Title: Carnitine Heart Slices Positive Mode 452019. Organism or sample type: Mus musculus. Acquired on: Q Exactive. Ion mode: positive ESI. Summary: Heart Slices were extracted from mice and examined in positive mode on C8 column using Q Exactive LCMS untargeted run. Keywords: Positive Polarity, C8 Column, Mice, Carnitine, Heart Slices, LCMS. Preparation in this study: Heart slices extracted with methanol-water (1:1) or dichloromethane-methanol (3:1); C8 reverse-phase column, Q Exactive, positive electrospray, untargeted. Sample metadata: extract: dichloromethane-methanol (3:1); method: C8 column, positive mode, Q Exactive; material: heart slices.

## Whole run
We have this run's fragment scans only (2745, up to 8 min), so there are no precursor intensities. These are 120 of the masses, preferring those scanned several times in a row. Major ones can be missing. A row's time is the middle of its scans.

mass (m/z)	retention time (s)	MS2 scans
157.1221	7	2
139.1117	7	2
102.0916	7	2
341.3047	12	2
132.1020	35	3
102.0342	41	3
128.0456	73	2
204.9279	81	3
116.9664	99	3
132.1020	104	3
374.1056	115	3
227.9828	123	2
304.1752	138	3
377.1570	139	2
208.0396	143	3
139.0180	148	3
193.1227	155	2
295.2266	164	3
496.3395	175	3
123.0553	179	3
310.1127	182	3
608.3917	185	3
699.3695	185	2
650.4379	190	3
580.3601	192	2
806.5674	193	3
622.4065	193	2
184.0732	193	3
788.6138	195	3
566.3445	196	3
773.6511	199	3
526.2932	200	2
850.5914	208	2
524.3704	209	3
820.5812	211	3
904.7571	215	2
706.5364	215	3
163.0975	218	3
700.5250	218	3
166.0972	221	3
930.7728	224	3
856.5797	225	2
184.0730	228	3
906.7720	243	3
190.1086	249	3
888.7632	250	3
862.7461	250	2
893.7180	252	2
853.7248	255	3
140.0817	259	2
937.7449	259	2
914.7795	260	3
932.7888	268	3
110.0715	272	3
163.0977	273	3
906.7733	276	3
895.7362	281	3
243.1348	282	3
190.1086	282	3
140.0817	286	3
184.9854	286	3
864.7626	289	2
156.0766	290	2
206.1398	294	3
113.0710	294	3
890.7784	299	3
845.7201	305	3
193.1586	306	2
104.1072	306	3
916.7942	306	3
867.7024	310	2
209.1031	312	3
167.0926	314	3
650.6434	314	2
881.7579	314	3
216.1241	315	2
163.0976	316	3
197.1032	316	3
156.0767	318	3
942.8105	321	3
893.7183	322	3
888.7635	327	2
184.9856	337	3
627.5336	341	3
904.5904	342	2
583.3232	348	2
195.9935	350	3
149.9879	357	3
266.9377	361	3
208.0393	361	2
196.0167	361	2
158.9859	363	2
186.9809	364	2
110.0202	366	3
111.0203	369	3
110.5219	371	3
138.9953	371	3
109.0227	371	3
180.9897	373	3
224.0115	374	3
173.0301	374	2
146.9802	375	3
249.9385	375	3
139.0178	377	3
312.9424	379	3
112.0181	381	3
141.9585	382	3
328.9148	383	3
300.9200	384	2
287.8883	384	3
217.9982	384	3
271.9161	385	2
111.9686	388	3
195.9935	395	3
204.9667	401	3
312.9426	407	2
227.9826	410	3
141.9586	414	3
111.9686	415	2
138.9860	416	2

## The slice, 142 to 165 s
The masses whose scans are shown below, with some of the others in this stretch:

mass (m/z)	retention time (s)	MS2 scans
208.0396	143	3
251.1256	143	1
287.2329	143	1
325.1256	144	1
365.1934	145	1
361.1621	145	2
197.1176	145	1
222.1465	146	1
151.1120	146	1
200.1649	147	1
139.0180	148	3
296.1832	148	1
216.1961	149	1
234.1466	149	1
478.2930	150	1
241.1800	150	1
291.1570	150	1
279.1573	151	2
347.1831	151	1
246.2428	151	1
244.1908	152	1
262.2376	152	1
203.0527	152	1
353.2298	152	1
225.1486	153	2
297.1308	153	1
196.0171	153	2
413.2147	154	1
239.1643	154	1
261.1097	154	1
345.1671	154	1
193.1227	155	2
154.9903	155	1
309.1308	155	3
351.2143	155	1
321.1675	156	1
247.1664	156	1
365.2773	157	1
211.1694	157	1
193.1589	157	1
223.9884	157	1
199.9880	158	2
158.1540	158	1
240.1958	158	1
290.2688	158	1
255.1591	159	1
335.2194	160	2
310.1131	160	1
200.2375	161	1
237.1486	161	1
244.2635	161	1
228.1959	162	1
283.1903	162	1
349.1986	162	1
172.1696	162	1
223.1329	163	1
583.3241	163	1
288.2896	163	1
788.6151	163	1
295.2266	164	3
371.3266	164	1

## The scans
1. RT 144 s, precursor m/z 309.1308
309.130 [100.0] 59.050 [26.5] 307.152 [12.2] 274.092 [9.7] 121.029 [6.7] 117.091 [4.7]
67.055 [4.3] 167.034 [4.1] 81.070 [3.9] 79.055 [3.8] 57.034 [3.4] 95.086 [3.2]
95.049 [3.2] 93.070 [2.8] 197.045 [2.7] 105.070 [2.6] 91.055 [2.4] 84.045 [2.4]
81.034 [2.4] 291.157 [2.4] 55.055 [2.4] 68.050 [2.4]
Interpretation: The ion is C14H22NaO6+. This ion alone may not settle the call. Confidence 0.91.

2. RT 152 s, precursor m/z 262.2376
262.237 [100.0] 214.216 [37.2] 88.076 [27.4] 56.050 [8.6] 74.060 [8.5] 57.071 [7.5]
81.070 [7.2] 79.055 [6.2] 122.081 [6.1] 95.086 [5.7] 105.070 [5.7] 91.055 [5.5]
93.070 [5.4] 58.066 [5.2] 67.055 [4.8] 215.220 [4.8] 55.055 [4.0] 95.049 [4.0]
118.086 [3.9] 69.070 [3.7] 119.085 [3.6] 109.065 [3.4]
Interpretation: Tentatively N,N-bis(2-hydroxyethyl)decan-1-amine oxide, CCCCCCCCCC[N+]([O-])(CCO)CCO or a related isomer (C14H31NO3, [M+H]+). This scan alone may not settle the call. Confidence 0.58.

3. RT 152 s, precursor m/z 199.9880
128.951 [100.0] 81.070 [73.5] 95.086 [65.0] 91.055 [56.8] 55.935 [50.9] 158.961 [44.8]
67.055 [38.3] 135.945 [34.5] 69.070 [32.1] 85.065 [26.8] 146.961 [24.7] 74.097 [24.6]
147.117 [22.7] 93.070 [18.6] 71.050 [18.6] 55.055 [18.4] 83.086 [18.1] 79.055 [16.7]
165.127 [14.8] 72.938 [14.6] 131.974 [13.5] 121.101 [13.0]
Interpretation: Probably not a sample metabolite as such: iron adduct ion, FeC5H8N2O3+. Confidence 0.97.

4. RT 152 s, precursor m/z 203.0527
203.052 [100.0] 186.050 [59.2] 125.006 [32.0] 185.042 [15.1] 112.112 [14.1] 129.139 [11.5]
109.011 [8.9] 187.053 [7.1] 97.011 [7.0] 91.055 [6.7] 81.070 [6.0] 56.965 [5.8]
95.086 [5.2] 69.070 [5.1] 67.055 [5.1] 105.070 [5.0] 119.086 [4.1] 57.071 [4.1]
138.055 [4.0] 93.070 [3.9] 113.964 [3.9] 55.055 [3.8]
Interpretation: Precursor loses H2O to 185.042, C6H6 to 125.006. [M+H]+ of C12H10OS, probably Diphenylsulfoxide, [O-][S+](c1ccccc1)c1ccccc1. Confidence 0.80.
Ranked candidates for C12H10OS [M+H]+: Diphenylsulfoxide, [O-][S+](c1ccccc1)c1ccccc1 (0.80); something else (0.20)

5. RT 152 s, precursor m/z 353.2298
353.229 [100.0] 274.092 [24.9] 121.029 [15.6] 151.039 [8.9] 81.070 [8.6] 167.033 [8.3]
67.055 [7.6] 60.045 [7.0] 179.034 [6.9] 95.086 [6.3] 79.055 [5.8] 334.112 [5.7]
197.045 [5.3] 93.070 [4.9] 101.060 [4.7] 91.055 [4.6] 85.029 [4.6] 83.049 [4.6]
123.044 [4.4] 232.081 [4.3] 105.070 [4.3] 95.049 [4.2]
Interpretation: Low-mass fragments fit 95.086 C7H11+, 81.070 C6H9+, 79.055 C6H7+, 67.055 C5H7+, 60.045 C2H6NO+.

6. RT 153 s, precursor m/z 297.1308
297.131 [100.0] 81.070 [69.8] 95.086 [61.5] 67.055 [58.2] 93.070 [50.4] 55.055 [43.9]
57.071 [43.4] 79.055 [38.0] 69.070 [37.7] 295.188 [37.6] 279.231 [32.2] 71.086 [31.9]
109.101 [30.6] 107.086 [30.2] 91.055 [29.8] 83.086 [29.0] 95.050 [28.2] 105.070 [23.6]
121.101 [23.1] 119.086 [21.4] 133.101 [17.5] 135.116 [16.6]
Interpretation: The ion is C13H22NaO6+. This ion alone may not settle the call. Confidence 0.94.

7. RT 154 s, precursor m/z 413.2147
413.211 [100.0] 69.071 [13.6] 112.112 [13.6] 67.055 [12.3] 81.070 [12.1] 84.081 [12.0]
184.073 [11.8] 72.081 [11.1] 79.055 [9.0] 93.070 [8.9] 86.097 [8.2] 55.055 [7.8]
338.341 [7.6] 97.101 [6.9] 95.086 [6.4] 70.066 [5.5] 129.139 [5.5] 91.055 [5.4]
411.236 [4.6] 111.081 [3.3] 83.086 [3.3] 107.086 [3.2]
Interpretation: Low-mass fragments fit 112.112 C7H14N+, 84.081 C5H10N+, 81.070 C6H9+, 69.071 C5H9+, 67.055 C5H7+. Often a marker: 84.081 (lysine or pipecolate immonium); isomers are possible.

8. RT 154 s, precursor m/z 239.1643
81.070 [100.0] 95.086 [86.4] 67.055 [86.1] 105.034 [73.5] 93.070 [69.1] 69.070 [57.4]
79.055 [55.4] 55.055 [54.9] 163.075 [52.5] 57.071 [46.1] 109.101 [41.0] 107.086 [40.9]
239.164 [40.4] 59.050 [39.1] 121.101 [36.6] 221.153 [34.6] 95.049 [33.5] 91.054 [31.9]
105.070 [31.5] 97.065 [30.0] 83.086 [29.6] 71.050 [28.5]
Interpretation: The ion is C14H23O3+. Confidence 0.97.

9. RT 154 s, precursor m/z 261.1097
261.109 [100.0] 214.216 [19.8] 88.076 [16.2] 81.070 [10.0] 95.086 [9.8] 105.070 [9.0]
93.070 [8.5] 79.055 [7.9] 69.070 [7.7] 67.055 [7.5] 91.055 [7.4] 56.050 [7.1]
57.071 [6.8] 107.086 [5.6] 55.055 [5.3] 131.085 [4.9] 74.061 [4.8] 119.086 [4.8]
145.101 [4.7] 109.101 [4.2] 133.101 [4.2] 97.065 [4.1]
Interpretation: Likely formula C13H18O4 ([M+Na]+, ion C13H18NaO4+). Confidence 0.77.

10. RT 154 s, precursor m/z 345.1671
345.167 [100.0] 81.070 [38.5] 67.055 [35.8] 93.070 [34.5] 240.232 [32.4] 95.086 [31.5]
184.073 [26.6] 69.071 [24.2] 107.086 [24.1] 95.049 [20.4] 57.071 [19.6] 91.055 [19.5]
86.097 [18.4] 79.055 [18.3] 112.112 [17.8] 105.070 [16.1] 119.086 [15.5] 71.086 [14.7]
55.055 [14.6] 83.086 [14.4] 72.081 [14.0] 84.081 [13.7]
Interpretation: Low-mass fragments fit 95.086 C7H11+, 93.070 C7H9+, 81.070 C6H9+, 69.071 C5H9+, 67.055 C5H7+.

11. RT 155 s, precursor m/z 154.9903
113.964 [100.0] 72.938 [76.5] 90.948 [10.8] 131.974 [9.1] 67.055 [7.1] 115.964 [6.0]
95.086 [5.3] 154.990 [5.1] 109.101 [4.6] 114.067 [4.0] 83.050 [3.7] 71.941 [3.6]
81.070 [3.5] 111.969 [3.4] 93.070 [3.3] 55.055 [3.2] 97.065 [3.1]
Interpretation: Probably not a sample metabolite as such: iron adduct ion, FeC4H7N2O+. Confidence 0.94.

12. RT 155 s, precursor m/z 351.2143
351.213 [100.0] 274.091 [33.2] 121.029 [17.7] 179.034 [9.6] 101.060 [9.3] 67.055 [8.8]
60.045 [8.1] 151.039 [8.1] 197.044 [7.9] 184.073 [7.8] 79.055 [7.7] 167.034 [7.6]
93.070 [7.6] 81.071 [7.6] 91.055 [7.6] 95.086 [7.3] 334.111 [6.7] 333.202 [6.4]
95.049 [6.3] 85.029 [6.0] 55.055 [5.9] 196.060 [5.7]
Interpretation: Low-mass fragments fit 101.060 C5H9O2+, 93.070 C7H9+, 79.055 C6H7+, 67.055 C5H7+, 60.045 C2H6NO+.

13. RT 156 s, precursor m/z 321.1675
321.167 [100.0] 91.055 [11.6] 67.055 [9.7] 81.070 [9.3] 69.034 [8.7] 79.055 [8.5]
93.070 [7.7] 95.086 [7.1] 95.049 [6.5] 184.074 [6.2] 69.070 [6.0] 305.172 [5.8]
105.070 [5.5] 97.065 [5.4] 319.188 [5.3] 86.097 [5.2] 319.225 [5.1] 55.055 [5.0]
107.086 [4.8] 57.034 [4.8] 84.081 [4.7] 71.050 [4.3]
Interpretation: Low-mass fragments fit 91.055 C7H7+, 81.070 C6H9+, 79.055 C6H7+, 69.034 C4H5O+, 67.055 C5H7+. Often a marker: 91.055 (benzyl or tropylium); isomers are possible.

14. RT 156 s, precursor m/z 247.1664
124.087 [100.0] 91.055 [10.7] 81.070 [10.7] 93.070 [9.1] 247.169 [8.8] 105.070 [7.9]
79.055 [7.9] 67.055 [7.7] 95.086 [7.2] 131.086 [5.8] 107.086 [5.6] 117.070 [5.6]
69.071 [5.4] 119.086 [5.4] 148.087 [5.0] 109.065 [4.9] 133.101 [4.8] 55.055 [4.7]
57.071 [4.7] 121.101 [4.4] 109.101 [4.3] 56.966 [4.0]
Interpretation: Best ion formula, uncertain: C12H19N6+. Confidence 0.88.

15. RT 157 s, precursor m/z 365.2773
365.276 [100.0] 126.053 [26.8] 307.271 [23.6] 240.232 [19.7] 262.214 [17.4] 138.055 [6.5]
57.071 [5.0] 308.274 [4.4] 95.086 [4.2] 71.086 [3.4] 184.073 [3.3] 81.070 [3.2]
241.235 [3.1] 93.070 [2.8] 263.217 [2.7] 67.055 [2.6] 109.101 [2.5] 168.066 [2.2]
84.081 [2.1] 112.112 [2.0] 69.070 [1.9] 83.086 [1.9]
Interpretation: Likely Lauramidopropyl betaine, CCCCCCCCCCCC(=O)NCCC[N+](C)(C)CC(=O)[O-] or a close isomer (C19H38N2O3, [M+Na]+). Confidence 0.86.

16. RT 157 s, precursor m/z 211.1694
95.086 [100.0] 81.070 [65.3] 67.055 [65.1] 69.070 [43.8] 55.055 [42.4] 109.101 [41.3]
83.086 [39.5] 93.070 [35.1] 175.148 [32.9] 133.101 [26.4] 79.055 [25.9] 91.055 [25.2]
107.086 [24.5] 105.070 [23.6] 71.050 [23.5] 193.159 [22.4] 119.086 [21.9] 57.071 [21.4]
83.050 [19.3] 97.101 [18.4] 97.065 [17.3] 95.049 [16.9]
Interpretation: Precursor loses H2O to 193.159, 2 H2O to 175.148. Low-mass fragments fit 95.086 C7H11+, 81.070 C6H9+, 69.070 C5H9+, 67.055 C5H7+, 55.055 C4H7+.

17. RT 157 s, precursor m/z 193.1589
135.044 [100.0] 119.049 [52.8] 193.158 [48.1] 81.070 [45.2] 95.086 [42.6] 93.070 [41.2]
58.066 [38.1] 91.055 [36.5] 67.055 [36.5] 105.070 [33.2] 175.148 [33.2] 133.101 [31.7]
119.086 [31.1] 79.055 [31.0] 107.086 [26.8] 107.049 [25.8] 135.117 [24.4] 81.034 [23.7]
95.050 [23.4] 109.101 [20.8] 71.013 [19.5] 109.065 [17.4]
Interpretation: Precursor loses H2O to 175.148. Low-mass fragments fit 95.086 C7H11+, 93.070 C7H9+, 91.055 C7H7+, 81.070 C6H9+, 67.055 C5H7+. Often a marker: 91.055 (benzyl or tropylium); isomers are possible.

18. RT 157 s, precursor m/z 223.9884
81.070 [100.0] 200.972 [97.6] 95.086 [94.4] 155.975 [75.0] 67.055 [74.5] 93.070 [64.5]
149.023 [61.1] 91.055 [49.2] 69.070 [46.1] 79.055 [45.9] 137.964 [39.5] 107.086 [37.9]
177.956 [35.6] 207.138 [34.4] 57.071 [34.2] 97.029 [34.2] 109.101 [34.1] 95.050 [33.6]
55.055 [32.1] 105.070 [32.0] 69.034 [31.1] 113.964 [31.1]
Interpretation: Probably not a sample metabolite as such: iron adduct ion, FeC8H7N3Na+. This scan alone may not settle the call. Confidence 0.92.

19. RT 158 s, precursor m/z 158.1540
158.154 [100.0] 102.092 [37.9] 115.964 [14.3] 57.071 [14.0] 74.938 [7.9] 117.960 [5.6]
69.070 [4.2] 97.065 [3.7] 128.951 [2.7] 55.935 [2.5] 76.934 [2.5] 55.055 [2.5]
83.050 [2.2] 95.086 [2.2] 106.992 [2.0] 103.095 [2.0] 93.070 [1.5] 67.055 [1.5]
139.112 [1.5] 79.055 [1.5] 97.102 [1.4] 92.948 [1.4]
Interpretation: Precursor loses C4H8 to 102.092. Likely formula C9H19NO ([M+H]+, ion C9H20NO+). Confidence 0.84.

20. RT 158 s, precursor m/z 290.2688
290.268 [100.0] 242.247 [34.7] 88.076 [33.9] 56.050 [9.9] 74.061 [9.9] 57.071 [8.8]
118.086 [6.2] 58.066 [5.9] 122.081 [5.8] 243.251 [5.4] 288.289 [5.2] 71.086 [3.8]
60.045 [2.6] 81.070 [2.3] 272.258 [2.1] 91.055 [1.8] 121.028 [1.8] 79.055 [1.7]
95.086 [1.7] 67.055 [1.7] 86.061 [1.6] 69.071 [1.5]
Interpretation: The ion is C16H36NO3+. Confidence 0.99. Likely class: Organonitrogen compounds.

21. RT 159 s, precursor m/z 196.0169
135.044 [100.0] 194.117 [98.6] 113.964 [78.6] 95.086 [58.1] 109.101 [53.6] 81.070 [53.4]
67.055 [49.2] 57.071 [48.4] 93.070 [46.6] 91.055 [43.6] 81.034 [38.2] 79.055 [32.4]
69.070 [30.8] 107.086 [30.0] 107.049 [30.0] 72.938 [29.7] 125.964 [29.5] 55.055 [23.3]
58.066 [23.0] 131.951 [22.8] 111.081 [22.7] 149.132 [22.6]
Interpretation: Low-mass fragments fit 107.049 C7H7O+, 91.055 C7H7+, 81.034 C5H5O+, 79.055 C6H7+. Often a marker: 91.055 (benzyl or tropylium); isomers are possible.

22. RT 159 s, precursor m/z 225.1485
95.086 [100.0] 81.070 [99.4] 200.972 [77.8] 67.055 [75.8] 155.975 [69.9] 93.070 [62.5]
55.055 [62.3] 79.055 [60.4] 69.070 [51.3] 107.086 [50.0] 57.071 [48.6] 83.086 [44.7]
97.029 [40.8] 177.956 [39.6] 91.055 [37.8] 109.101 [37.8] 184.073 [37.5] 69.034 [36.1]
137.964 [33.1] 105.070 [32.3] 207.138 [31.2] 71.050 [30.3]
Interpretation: Precursor loses H2O to 207.138. Low-mass fragments fit 95.086 C7H11+, 93.070 C7H9+, 81.070 C6H9+, 67.055 C5H7+, 55.055 C4H7+.

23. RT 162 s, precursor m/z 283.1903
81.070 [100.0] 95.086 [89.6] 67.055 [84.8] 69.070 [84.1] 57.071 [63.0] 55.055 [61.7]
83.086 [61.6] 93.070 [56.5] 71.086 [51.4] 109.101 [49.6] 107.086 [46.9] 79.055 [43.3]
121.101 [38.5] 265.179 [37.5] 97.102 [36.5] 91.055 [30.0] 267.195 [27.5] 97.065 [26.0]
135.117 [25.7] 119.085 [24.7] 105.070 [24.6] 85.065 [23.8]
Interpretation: C16H27O4+ fits the precursor's mass; [M+H]+ of C16H26O4. Structure not assigned.

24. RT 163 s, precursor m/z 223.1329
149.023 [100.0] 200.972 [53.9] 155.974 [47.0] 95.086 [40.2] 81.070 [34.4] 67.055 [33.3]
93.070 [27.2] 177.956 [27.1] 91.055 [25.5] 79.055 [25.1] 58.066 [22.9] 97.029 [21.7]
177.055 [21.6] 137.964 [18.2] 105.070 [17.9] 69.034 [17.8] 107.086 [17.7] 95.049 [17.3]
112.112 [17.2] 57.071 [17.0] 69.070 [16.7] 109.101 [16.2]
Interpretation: The ion is C13H19O3+. Confidence 0.92.

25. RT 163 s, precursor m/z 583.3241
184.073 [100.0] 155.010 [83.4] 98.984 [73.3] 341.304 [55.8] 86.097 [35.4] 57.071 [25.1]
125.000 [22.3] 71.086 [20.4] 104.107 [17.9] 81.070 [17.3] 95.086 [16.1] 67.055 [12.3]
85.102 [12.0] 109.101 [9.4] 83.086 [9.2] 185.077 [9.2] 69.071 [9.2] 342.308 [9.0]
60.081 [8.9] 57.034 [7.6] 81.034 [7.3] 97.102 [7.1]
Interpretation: Low-mass fragments fit 104.107 C5H14NO+, 86.097 C5H12N+, 81.070 C6H9+, 71.086 C5H11+, 57.071 C4H9+. Often a marker: 104.107 (choline); isomers are possible.

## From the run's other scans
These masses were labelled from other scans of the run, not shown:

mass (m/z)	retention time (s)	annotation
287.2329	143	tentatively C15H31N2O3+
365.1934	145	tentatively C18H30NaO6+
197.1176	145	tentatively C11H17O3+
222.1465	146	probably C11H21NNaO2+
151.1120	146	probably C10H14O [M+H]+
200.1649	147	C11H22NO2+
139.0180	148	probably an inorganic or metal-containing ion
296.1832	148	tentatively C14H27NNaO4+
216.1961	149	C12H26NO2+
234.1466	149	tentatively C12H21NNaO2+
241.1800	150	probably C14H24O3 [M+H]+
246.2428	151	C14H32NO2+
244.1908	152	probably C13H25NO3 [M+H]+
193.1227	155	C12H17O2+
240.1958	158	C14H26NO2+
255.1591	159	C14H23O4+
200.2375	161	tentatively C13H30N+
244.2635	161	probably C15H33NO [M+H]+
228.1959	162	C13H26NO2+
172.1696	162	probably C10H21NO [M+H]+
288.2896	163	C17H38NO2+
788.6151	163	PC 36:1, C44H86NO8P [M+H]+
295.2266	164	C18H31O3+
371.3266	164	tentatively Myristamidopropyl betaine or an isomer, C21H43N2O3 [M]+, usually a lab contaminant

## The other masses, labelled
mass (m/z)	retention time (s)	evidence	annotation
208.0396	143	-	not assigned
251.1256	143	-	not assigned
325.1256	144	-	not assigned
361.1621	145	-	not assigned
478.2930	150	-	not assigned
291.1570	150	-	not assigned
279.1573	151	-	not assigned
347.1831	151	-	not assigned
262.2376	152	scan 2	tentatively N,N-bis(2-hydroxyethyl)decan-1-amine oxide or an isomer, C14H31NO3 [M+H]+, usually a lab contaminant
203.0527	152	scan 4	likely Diphenylsulfoxide, C12H10OS [M+H]+, usually a lab contaminant
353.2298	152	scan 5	not assigned
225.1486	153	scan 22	not assigned
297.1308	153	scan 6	probably C13H22NaO6+
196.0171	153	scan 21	not assigned
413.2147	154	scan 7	not assigned
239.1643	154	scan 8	C14H23O3+
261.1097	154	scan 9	probably C13H18O4 [M+Na]+
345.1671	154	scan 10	not assigned
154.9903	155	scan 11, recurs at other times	probably an iron adduct ion (perhaps background, or a peak's tail)
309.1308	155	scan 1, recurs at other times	probably C14H22NaO6+ (perhaps background, or a peak's tail)
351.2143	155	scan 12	not assigned
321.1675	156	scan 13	not assigned
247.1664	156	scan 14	tentatively C12H19N6+
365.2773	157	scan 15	likely Lauramidopropyl betaine or an isomer, C19H38N2O3 [M+Na]+, usually a lab contaminant
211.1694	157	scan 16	not assigned
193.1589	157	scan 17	not assigned
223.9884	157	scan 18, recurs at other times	probably an iron adduct ion (perhaps background, or a peak's tail)
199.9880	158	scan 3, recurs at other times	probably an iron adduct ion (perhaps background, or a peak's tail)
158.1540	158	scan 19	probably C9H19NO [M+H]+
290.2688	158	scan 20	C16H36NO3+
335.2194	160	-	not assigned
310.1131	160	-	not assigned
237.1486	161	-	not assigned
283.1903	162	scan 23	probably C16H26O4 [M+H]+
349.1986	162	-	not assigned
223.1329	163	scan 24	C13H19O3+
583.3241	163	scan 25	not assigned